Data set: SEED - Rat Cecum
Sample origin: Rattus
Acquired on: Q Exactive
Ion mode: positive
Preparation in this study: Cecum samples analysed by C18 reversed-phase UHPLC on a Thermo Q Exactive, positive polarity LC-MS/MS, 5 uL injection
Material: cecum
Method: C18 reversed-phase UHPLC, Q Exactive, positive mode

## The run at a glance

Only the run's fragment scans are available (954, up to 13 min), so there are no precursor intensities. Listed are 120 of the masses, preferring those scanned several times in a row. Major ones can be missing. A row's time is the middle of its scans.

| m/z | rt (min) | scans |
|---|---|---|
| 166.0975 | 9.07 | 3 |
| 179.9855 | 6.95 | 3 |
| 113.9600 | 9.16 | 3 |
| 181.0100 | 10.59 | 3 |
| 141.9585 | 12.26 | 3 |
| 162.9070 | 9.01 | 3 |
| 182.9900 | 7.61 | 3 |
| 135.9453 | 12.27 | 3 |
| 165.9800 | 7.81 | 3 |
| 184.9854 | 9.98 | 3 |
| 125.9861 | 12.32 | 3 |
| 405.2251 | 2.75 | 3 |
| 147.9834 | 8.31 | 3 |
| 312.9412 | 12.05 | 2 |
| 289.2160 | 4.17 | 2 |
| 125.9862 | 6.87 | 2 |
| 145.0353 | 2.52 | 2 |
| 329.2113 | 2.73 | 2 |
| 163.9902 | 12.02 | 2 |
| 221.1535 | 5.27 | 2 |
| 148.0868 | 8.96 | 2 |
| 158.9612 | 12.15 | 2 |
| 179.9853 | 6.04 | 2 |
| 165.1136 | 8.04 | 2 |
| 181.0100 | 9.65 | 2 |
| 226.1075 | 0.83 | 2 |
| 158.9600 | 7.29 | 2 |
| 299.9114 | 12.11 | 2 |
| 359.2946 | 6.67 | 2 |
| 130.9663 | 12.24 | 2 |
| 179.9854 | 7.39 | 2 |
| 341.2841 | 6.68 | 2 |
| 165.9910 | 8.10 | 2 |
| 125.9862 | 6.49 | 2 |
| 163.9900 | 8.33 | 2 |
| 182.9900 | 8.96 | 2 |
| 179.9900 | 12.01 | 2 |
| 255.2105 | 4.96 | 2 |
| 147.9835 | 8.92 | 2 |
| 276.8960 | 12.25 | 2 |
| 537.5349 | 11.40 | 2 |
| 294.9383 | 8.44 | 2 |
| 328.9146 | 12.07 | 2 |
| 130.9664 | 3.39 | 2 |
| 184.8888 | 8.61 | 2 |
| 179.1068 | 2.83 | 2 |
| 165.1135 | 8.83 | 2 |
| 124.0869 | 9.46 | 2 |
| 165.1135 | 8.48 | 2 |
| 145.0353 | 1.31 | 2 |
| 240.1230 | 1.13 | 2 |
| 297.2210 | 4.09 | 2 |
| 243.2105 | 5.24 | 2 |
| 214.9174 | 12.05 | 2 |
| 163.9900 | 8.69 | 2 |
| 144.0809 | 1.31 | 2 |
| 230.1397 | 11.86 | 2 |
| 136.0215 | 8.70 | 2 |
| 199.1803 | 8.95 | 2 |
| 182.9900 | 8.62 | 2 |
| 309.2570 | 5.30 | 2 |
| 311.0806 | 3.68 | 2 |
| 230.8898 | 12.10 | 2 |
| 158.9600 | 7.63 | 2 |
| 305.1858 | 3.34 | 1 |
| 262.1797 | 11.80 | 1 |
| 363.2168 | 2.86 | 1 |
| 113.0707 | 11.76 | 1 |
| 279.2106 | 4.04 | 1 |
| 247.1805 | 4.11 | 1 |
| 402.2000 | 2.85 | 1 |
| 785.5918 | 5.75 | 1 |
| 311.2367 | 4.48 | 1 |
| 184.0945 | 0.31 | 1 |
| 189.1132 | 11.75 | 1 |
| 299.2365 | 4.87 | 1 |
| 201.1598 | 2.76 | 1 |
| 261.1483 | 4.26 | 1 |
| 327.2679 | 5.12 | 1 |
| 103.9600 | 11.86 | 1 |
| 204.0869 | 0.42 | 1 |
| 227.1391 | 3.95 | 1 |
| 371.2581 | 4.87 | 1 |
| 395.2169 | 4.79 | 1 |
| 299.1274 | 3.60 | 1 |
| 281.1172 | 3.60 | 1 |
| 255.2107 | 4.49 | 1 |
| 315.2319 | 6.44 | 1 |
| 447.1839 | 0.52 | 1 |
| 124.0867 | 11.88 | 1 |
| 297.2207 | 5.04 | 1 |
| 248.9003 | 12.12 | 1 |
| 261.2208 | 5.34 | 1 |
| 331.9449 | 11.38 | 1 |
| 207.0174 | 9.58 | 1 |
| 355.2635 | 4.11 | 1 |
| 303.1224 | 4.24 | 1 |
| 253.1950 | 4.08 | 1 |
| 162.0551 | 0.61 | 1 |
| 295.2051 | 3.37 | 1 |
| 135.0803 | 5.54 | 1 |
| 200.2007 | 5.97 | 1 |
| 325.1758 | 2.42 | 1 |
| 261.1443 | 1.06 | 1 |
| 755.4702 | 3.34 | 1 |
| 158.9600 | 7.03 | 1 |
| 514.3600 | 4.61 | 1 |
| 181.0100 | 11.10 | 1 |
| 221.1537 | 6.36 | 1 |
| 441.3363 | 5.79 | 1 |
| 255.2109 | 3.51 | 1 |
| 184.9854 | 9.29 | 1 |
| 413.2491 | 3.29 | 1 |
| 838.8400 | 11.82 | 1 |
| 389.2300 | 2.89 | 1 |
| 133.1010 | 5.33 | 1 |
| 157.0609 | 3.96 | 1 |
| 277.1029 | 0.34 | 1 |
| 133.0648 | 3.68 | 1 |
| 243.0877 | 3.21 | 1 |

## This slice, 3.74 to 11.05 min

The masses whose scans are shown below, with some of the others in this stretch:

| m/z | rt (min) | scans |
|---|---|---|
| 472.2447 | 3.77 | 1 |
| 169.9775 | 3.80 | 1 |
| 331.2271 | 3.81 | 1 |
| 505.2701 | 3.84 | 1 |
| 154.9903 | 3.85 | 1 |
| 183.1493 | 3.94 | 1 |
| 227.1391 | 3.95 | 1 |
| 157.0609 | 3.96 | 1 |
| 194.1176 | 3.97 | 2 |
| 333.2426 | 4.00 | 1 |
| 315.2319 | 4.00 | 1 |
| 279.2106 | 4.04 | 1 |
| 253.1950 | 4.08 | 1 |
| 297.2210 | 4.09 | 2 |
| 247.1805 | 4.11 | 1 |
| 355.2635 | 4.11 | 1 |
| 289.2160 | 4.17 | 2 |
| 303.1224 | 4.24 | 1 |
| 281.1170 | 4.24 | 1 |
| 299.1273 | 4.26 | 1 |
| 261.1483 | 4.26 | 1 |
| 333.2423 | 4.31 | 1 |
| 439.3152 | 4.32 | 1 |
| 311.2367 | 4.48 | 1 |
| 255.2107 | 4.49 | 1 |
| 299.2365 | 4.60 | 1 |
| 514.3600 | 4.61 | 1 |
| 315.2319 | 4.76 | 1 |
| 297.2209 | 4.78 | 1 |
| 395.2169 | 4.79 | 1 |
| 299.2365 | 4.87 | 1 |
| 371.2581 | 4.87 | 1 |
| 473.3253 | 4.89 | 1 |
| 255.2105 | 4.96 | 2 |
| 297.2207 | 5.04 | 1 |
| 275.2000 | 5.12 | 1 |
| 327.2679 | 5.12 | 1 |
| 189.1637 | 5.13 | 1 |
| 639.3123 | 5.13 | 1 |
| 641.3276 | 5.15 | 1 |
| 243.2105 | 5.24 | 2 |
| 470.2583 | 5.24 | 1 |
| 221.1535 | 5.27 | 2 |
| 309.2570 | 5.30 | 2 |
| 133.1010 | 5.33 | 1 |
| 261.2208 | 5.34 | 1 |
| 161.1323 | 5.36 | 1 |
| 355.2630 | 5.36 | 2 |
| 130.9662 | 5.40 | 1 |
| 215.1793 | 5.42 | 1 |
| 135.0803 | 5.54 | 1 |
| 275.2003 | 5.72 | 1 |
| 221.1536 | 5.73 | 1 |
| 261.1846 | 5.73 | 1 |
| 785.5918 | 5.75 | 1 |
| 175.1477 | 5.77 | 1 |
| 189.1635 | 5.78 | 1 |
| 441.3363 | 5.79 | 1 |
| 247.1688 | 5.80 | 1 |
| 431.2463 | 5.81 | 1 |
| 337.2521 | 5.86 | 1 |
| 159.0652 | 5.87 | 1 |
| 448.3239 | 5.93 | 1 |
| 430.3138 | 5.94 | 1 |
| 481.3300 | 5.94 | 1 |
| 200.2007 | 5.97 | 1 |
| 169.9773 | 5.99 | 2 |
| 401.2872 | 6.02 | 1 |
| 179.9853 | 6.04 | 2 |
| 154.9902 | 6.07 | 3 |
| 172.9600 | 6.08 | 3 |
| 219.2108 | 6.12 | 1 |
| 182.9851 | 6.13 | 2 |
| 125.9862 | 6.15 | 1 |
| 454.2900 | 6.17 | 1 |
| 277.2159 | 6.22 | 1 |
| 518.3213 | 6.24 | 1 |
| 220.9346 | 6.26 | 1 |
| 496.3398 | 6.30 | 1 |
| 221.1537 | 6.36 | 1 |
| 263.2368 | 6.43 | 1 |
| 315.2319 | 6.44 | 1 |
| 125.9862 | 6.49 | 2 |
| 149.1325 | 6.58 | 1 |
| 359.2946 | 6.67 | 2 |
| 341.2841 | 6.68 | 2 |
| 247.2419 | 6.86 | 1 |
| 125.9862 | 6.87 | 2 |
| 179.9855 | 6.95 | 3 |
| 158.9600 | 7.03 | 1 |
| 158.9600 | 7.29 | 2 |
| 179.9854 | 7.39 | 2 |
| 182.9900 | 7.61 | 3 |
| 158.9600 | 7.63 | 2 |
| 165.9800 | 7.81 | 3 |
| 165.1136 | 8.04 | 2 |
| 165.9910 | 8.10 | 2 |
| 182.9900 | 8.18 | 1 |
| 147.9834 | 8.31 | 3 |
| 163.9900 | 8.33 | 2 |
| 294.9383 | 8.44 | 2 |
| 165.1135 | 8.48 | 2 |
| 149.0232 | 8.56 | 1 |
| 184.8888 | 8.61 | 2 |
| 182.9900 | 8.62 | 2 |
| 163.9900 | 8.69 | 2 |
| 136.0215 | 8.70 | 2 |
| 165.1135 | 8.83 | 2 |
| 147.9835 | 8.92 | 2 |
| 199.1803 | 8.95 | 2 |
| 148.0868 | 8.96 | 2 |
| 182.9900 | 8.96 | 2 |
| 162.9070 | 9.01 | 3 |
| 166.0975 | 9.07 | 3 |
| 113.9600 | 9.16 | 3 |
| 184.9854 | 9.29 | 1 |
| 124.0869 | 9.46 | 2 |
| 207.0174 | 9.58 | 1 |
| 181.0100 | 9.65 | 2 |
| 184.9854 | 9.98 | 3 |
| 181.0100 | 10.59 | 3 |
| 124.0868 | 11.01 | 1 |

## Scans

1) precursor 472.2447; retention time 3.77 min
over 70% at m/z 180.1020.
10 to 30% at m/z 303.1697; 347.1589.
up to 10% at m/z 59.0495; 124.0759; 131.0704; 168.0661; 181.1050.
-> Ranked ion formulas (unconfirmed): C25H34N3O6+, score 0.19. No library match.

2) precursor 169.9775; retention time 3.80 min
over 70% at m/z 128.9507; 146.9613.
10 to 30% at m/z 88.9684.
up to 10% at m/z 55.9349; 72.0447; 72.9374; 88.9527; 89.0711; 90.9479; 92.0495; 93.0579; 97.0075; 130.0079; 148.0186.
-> Reads as inorganic or metal-containing ion.

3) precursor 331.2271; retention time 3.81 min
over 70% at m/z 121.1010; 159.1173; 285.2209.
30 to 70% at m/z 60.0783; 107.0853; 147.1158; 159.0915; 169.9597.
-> Mass differences fit CH2O2 to 285.2209. Assigned product ions: 285.2209 C20H29O+, 159.1173 C12H15+, 121.1010 C9H13+, 107.0853 C8H11+. Ion formula probably C21H31O3+.
Candidates for C21H30O3 [M+H]+, with the chance of each: C=C1C(=O)C2(C)CCC3C1(CCC1C(C)(C(=O)O)CCCC13C)C2, p=0.11; COC(=O)C1CC2C3CC=C4CCCCC4(C)C3CCC2(C)C1=O, p=0.03; other, p=0.86

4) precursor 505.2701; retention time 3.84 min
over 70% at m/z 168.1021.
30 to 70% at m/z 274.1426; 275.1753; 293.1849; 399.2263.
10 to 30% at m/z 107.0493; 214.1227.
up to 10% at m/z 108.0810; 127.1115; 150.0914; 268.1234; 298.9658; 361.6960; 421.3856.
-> Ion C30H37N2O5+, likely [M+H]+ of C30H36N2O5; structure open.

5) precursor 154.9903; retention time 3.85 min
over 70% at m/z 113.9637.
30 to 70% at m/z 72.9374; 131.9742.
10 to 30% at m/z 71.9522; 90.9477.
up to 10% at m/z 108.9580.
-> Reads as inorganic or metal-containing ion.

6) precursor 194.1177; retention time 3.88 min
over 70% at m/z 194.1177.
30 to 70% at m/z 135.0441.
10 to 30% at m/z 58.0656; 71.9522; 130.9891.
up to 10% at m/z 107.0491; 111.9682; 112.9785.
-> Mass differences fit C3H9N to 135.0441. Fragments: 135.0441 C8H7O2+, 107.0491 C7H7O+, 58.0656 C3H8N+. Ion C11H16NO2+, likely [M]+ of C11H16NO2; structure open.
Candidates for C11H16NO2 [M]+, with the chance of each: (4-carboxyphenyl)methyl-trimethylazanium, C[N+](C)(C)Cc1ccc(C(=O)O)cc1, p=0.48; (3-carboxyphenyl)methyl-trimethylazanium, C[N+](C)(C)Cc1cccc(C(=O)O)c1, p=0.03; other, p=0.49

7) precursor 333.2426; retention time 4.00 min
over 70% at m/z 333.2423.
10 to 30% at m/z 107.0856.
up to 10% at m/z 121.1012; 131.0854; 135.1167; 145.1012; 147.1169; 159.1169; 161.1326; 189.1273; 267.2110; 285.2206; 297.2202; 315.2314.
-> Formula C21H32O3, ion [M+H]+. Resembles Alfaxalone (CC(=O)C1CCC2C3CCC4CC(O)CCC4(C)C3C(=O)CC12C) but not peak for peak; possibly an isomer. Belongs to Lipids and lipid-like molecules > Steroids and steroid derivatives.

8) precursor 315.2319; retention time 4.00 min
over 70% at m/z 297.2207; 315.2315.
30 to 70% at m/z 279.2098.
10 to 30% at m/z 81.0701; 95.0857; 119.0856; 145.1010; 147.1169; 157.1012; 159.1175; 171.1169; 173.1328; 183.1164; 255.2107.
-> Appears at about the same time as scan 7, and together they fit one molecule, C21H32O3, as [M+H]+ there and [M+H-H2O]+ here. That would make the ion C21H31O2+.

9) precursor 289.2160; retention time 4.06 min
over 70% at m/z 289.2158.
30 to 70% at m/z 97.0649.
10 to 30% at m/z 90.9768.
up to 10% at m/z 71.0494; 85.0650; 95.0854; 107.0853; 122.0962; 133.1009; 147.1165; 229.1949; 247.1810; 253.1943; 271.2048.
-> The ion is C19H29O2+.

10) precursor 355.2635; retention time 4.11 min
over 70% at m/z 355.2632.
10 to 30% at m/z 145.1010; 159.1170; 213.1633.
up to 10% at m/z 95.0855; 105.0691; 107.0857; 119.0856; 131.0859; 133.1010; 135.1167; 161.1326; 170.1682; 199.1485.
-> The ion is C24H35O2+. Likely class: Steroids and steroid derivatives.
Candidates for C24H38O4 [M+H-2H2O]+, with the chance of each: Apocholic acid, CC(CCC(=O)O)C1CCC2=C3CCC4CC(O)CCC4(C)C3CC(O)C21C, p=0.07; 3a,7k-chenodeoxy-cholic-acid, CC(CCC(=O)O)C1CCC2C3C(=O)CC4CC(O)CCC4(C)C3CCC12C, p=0.04; other, p=0.89

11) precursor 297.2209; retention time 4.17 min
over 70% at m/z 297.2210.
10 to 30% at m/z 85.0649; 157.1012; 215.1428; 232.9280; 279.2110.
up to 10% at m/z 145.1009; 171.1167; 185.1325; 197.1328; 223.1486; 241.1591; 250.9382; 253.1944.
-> Assigned ions: 279.2110 C21H27+, 215.1428 C15H19O+, 157.1012 C12H13+. The ion is C21H29O+. Likely class: Steroids and steroid derivatives.

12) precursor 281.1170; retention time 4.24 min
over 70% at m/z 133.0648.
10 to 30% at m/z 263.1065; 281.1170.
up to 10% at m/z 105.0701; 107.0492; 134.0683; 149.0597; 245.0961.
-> Peaks explained: 263.1065 C18H15O2+, 149.0597 C9H9O2+, 133.0648 C9H9O+, 107.0492 C7H7O+. The ion is C18H17O3+. Likely class: Furanoid lignans.

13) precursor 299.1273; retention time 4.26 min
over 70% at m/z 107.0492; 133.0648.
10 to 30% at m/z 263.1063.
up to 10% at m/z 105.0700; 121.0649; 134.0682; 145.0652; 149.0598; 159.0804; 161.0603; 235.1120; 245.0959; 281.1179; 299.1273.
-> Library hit: Enterolactone; C18H18O4; [M+H]+; O=C1OCC(Cc2cccc(O)c2)C1Cc1cccc(O)c1.

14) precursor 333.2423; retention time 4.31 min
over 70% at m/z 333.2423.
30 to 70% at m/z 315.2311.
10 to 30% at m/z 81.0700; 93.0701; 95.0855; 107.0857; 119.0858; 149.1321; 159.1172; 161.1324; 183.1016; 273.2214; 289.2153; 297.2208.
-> Assigned product ions: 315.2311 C21H31O2+, 149.1321 C11H17+, 95.0855 C7H11+. The ion is C21H33O3+.
Candidates, with the chance of each: Alfaxalone, CC(=O)C1CCC2C3CCC4CC(O)CCC4(C)C3C(=O)CC12C as [M+H]+, p=0.09; Carboprostacyclin, CCCCCC(O)C=CC1C(O)CC2CC(=CCCCC(=O)O)CC21 as [M+H-H2O]+, p=0.06; Pregnanetriolone, CC(O)C1(O)CCC2C3CCC4CC(O)CCC4(C)C3C(=O)CC21C as [M+H-H2O]+, p=0.05; other, p=0.80

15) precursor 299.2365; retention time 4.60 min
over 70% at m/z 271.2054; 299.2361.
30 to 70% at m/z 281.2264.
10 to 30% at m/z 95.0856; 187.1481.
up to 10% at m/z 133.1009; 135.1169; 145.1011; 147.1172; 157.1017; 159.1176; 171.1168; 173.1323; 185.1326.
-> The ion is C21H31O+.
Candidates, with the chance of each: 5beta-pregnan-3,20-dione, CC(=O)C1CCC2C3CCC4CC(=O)CCC4(C)C3CCC12C as [M+H-H2O]+, p=0.36; CC1=CCC2=C3CCC4CC(=O)CCC4(C)C3CCC2(C)C1 as [M+H]+, p=0.04; C=C=C1CCC2C3CC=C4CC(O)CCC4(C)C3CCC12C as [M+H]+, p=0.04; other, p=0.56

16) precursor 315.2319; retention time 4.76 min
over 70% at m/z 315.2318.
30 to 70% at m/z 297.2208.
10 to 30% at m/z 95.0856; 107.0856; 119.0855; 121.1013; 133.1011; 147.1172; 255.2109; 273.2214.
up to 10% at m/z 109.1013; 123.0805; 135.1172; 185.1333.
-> The ion is C21H31O2+.

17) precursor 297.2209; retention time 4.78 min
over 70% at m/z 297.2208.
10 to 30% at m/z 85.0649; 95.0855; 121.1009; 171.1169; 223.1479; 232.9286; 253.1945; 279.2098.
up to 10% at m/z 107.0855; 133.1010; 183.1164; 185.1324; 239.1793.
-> The ion is C21H29O+. Likely class: Steroids and steroid derivatives.

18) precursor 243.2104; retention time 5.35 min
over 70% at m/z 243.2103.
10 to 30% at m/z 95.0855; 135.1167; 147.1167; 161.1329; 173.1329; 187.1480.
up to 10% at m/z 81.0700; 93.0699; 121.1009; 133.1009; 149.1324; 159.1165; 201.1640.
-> The ion is C18H27+.

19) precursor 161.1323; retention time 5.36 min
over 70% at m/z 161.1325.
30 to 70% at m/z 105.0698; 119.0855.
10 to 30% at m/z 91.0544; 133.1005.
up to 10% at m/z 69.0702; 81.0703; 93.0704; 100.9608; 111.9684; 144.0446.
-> The ion is C12H17+.

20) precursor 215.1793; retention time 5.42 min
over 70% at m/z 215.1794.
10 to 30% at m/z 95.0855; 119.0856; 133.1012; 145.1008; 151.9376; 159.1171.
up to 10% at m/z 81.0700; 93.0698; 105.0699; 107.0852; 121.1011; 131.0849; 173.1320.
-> The ion is C16H23+.

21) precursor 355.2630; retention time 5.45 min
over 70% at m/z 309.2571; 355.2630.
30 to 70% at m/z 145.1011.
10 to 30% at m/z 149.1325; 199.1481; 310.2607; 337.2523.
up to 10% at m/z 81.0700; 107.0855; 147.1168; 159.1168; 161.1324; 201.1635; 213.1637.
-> The ion is C24H35O2+. Likely class: Steroids and steroid derivatives.

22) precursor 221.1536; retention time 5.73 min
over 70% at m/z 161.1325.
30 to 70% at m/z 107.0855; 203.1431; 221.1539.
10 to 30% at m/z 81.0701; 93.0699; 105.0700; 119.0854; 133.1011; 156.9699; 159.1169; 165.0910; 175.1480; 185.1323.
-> Ion C14H21O2+, likely [M+H]+ of C14H20O2; structure open.

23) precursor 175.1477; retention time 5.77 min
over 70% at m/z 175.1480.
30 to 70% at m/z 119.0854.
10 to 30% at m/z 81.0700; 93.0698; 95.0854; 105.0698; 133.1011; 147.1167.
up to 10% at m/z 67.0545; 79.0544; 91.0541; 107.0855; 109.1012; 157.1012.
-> The ion is C13H19+.

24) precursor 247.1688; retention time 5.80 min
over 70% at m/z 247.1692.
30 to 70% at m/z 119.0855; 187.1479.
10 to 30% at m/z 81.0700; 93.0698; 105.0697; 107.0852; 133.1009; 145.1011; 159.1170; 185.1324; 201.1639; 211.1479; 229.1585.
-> The ion is C16H23O2+. May be an in-source fragment.

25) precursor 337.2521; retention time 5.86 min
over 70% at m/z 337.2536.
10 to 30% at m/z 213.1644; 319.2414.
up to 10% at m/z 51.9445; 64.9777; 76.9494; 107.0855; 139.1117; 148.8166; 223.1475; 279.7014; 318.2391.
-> Mass differences fit H2O to 319.2414. Assigned ions: 319.2414 C24H31+, 213.1644 C16H21+, 107.0855 C8H11+. Ion formula probably C24H33O+.
Candidates for C24H32O [M+H]+, with the chance of each: C=C1CC2(C)C(CCC23OC=CC3=CC)C2CCC3=CCCCC3C12, p=0.11; CCCCCC1=CC=C(CCCCC)C2C3OC(c4ccccc43)C12, p=0.05; other, p=0.84

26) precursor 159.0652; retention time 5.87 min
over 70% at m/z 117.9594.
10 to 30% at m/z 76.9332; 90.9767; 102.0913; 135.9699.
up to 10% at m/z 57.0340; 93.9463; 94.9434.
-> Reads as inorganic or metal-containing ion. This scan alone may not settle the call.

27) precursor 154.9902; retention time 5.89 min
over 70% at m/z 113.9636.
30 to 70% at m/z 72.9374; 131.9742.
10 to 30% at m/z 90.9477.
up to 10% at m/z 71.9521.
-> Reads as inorganic or metal-containing ion.

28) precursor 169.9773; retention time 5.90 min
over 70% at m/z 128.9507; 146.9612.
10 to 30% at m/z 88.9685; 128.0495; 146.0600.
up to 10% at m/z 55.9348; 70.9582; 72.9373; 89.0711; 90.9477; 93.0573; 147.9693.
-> Reads as inorganic or metal-containing ion.

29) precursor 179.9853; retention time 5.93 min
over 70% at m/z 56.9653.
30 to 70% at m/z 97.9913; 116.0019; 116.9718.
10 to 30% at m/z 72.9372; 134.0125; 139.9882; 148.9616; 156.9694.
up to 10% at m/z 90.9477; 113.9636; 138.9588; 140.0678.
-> Reads as inorganic or metal-containing ion.

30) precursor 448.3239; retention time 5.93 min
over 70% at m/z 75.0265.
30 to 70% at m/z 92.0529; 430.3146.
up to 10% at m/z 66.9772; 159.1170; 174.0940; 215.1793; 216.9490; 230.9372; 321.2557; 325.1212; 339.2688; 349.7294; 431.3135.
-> Mass differences fit H2O to 430.3146. Ion formula probably C27H46NO2S+.
Candidates for C27H47NO3S [M+H-H2O]+, with the chance of each: CSCCNC(=O)CCC(C)C1CCC2C3C(O)CC4CC(O)CCC4(C)C3CCC12C, p=0.41; CSCCNC(=O)CCC(C)C1CCC2C3CCC4CC(O)CCC4(C)C3CC(O)C12C, p=0.05; other, p=0.54

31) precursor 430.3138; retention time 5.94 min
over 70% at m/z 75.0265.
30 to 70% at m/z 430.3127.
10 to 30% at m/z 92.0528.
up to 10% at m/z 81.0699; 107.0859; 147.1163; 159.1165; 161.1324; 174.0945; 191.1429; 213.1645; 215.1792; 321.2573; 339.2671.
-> Ion C27H44NOS+, likely [M+H-2H2O]+ of C27H47NO3S; structure open.
Candidates for C27H47NO3S [M+H-2H2O]+, with the chance of each: CSCCNC(=O)CCC(C)C1CCC2C3C(O)CC4CC(O)CCC4(C)C3CCC12C, p=0.24; CSCCNC(=O)CCC(C)C1CCC2C3CC(O)C4CC(O)CCC4(C)C3CCC12C (in silico), p=0.11; CSCCNC(=O)CCC(C)C1CCC2C3CCC4CC(O)CCC4(C)C3CC(O)C12C, p=0.04; other, p=0.61

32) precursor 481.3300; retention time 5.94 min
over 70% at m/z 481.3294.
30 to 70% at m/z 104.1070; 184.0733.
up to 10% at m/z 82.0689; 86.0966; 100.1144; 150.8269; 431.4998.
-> Small ions: 104.1070 C5H14NO+, 86.0966 C5H12N+. Formula: undetermined. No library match.

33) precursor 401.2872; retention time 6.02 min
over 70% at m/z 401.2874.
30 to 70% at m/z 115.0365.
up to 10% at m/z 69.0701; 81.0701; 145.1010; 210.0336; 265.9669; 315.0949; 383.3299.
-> Ion formula probably C20H42NaO6+.

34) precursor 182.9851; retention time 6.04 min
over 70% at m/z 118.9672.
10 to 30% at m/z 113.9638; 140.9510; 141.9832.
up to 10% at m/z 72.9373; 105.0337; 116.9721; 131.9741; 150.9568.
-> Reads as inorganic or metal-containing ion.

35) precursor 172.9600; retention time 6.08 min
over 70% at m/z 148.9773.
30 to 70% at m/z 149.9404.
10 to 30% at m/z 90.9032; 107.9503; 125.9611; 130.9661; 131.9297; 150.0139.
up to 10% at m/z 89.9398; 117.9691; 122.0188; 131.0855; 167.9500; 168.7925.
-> Reads as inorganic or metal-containing ion.

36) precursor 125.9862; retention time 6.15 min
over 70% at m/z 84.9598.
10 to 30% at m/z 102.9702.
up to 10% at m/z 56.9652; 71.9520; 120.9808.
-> Reads as calcium adduct ion (CaC3H4NO2+).

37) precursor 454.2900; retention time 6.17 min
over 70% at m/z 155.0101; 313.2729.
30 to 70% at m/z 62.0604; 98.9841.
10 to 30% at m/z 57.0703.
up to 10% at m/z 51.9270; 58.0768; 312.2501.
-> Small ions: 62.0604 C2H8NO+, 57.0703 C4H9+. Formula: undetermined. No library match.

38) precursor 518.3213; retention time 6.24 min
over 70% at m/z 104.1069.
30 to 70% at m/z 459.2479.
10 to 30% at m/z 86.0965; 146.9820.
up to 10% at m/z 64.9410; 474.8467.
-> Mass differences fit C3H9N to 459.2479. Probably LPC 16:0, C24H50NO7P, as [M+Na]+.

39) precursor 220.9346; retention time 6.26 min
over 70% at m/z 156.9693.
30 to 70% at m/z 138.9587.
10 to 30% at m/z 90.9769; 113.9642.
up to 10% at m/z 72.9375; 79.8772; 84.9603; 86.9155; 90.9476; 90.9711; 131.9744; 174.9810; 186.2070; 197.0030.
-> Reads as inorganic or metal-containing ion.

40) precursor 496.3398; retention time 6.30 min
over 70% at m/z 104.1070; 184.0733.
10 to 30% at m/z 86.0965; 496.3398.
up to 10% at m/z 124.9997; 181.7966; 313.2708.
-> Appears at about the same time as scan 38, and the two masses fit one molecule, C24H50NO7P, as [M+Na]+ there and [M+H]+ here. [M+H]+ of LPC 16:0, C24H50NO7P (rule-based lipid annotation).

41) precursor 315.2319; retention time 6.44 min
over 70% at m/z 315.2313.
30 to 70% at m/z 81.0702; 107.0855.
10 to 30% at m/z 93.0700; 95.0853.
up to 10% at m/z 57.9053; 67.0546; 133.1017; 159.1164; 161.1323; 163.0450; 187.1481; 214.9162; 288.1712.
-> The ion is C21H31O2+. Likely class: Steroids and steroid derivatives.
Candidates, with the chance of each: CC(=O)OC1CCC2C3CCC4=CC(O)CCC4(C)C3CCC12C as [M+H-H2O]+, p=0.11; C#CC1(O)CCC2C3CCC4=CC(O)CCC4(C)C3CCC21C as [M+H]+, p=0.10; oxymetholone, CC12CC(=CO)C(=O)CC1CCC1C2CCC2(C)C1CCC2(C)O as [M+H-H2O]+, p=0.08; CC12CCCC=C1CCC1C2CCC2(C)C1CCC21CC(=O)O1 as [M+H]+, p=0.07; CC12CCCC=C1CCC1C2CCC2(C)C(C(=O)C=O)CCC12 as [M+H]+, p=0.06; other, p=0.58

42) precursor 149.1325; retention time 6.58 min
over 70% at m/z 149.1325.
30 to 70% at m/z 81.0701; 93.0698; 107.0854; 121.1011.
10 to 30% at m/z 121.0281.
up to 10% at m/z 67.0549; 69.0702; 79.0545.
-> Fragments: 121.1011 C9H13+, 107.0854 C8H11+, 93.0698 C7H9+, 81.0701 C6H9+. The ion is C11H17+.

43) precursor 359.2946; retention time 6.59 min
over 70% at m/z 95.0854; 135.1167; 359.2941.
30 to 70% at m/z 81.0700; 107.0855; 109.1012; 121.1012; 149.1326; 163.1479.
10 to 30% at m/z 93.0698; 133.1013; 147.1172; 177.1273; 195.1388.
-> Assigned ions: 149.1326 C11H17+, 135.1167 C10H15+, 95.0854 C7H11+, 81.0700 C6H9+. C24H40O3, seen as [M+H-H2O]+. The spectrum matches Lithocholic acid, CC(CCC(=O)O)C1CCC2C3CCC4CC(O)CCC4(C)C3CCC12C (MSI level 2). A positional isomer or stereoisomer could give the same spectrum. Belongs to Steroids and steroid derivatives.

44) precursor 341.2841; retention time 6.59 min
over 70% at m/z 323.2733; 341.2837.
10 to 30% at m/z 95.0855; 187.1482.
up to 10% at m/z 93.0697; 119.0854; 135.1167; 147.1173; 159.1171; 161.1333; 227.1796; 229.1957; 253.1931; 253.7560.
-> Elutes with scan 43, and the two masses fit one molecule, C24H40O3, as [M+H-H2O]+ there and [M+H-2H2O]+ here. So this ion is probably C24H37O+.

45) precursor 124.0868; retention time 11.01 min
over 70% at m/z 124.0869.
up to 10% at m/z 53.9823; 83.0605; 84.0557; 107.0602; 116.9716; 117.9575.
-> The ion is C6H10N3+. Likely class: Diazines.

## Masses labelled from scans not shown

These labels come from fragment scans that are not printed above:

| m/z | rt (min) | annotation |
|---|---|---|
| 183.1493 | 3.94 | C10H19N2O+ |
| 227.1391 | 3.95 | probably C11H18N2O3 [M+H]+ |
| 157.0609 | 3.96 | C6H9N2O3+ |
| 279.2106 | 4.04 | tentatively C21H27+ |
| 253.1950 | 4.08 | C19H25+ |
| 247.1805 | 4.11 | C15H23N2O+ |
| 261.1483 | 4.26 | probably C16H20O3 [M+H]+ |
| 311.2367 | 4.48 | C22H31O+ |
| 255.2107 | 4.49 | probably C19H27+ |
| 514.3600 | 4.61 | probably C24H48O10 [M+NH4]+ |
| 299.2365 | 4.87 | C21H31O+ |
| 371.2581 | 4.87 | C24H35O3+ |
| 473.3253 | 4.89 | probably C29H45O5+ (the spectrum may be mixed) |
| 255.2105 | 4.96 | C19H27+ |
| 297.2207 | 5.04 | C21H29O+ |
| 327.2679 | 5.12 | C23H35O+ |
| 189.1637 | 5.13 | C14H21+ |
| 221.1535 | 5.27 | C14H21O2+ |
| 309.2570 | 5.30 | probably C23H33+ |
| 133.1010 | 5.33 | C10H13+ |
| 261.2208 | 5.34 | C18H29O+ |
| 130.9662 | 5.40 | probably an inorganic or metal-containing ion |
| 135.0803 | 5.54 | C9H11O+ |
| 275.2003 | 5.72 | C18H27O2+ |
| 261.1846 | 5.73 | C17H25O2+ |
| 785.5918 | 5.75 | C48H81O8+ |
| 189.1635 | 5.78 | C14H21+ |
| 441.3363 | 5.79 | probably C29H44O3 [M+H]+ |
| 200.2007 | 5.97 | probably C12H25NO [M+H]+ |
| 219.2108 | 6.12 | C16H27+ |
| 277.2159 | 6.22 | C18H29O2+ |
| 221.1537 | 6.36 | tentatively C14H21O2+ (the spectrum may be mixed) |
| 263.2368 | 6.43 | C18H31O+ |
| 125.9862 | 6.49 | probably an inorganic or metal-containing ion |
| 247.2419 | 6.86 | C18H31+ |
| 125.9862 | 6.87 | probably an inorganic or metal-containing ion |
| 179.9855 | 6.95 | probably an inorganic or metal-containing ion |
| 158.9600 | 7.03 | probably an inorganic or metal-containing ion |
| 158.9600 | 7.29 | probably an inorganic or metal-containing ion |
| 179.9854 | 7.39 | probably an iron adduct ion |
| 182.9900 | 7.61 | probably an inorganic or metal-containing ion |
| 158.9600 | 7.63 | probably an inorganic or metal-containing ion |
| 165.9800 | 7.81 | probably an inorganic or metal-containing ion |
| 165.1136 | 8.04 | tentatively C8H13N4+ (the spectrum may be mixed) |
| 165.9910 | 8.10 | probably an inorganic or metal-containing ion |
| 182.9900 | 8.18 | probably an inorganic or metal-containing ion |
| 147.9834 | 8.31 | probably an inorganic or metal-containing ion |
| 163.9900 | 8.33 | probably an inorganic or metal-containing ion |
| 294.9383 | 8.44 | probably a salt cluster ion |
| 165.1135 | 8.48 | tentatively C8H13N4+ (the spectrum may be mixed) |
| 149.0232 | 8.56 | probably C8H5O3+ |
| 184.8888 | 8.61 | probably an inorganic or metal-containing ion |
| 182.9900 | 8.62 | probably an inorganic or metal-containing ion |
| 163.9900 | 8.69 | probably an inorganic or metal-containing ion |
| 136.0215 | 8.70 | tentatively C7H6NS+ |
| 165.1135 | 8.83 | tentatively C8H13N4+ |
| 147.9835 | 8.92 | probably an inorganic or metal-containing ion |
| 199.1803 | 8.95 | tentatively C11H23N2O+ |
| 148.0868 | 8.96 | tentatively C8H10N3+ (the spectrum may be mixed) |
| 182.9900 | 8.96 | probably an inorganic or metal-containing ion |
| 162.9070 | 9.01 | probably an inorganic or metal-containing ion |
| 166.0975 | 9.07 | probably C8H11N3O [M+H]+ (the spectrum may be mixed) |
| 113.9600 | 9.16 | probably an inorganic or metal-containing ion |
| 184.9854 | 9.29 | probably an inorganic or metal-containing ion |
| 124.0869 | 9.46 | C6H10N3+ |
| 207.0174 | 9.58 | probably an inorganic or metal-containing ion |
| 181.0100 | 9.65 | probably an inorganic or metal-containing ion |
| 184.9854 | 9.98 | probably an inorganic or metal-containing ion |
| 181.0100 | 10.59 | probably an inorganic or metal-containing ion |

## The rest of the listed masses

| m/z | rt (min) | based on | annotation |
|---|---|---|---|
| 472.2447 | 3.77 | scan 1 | unknown |
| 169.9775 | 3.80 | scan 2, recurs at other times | probably an inorganic or metal-containing ion (perhaps background, or a peak's tail) |
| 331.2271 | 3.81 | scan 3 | tentatively C21H31O3+ |
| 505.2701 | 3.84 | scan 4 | probably C30H36N2O5 [M+H]+ |
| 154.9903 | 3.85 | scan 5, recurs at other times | probably an inorganic or metal-containing ion (perhaps background, or a peak's tail) |
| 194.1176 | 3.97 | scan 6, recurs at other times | probably C11H16NO2 [M]+ (perhaps background, or a peak's tail) |
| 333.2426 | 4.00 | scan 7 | tentatively Alfaxalone or an isomer, C21H32O3 [M+H]+ |
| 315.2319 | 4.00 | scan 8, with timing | probably [M+H-H2O]+ of the molecule that gives 333.2426 (tentatively Alfaxalone or an isomer) |
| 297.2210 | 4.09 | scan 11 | C21H29O+ |
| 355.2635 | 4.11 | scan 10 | C24H35O2+ |
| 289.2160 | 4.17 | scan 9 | C19H29O2+ |
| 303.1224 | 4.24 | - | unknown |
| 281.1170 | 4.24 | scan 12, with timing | probably [M+H-H2O]+ of the molecule that gives 299.1273 (putatively Enterolactone) |
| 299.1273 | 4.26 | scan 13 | putatively Enterolactone, C18H18O4 [M+H]+ |
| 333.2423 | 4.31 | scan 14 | C21H33O3+ |
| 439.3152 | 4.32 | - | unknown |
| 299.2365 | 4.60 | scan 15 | C21H31O+ |
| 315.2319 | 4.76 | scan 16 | C21H31O2+ |
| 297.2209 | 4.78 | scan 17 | C21H29O+ |
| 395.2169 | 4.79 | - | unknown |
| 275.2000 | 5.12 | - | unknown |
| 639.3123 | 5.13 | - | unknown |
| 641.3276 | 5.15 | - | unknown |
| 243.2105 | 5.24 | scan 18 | C18H27+ |
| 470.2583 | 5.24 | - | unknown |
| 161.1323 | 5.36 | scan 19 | C12H17+ |
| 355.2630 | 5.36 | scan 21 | C24H35O2+ |
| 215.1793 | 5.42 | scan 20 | C16H23+ |
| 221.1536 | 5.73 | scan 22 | probably C14H20O2 [M+H]+ |
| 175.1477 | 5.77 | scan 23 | C13H19+ |
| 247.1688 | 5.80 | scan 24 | C16H23O2+ |
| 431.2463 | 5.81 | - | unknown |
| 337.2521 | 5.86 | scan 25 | tentatively C24H33O+ |
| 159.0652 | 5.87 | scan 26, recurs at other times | probably an inorganic or metal-containing ion (perhaps background, or a peak's tail) |
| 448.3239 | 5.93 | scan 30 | tentatively C27H46NO2S+ |
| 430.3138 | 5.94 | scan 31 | probably C27H47NO3S [M+H-2H2O]+ |
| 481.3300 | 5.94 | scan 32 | unknown |
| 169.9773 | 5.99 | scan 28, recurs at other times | probably an inorganic or metal-containing ion (perhaps background, or a peak's tail) |
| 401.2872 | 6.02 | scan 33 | tentatively C20H42NaO6+ |
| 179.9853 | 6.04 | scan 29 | probably an inorganic or metal-containing ion |
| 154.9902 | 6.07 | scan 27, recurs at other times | probably an inorganic or metal-containing ion (perhaps background, or a peak's tail) |
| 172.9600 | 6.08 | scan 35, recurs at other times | probably an inorganic or metal-containing ion (perhaps background, or a peak's tail) |
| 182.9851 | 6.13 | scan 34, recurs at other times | probably an inorganic or metal-containing ion (perhaps background, or a peak's tail) |
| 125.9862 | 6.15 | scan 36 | probably a calcium adduct ion |
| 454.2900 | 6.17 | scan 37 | unknown |
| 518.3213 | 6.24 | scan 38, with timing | probably [M+Na]+ of the molecule that gives 496.3398 (LPC 16:0) |
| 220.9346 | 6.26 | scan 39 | probably an inorganic or metal-containing ion |
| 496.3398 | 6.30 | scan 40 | LPC 16:0, C24H50NO7P [M+H]+ |
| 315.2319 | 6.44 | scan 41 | C21H31O2+ |
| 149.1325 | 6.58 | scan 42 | C11H17+ |
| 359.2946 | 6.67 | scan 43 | putatively Lithocholic acid, C24H40O3 [M+H-H2O]+ |
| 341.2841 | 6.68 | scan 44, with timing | probably [M+H-2H2O]+ of the molecule that gives 359.2946 (putatively Lithocholic acid) |
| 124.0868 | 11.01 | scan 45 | C6H10N3+ |

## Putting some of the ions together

- At 4.00 min, 2 masses probably come from one molecule, tentatively Alfaxalone or an isomer (C21H32O3): 333.2426 [M+H]+ and 315.2319 [M+H-H2O]+.
- At 4.26 min, 2 masses probably come from one molecule, putatively Enterolactone (C18H18O4): 299.1273 [M+H]+ and 281.1170 [M+H-H2O]+.
- At 6.30 min, 2 masses probably come from one molecule, LPC 16:0 (C24H50NO7P): 496.3398 [M+H]+ and 518.3213 [M+Na]+.
- At 6.67 min, 2 masses probably come from one molecule, putatively Lithocholic acid (C24H40O3): 359.2946 [M+H-H2O]+ and 341.2841 [M+H-2H2O]+.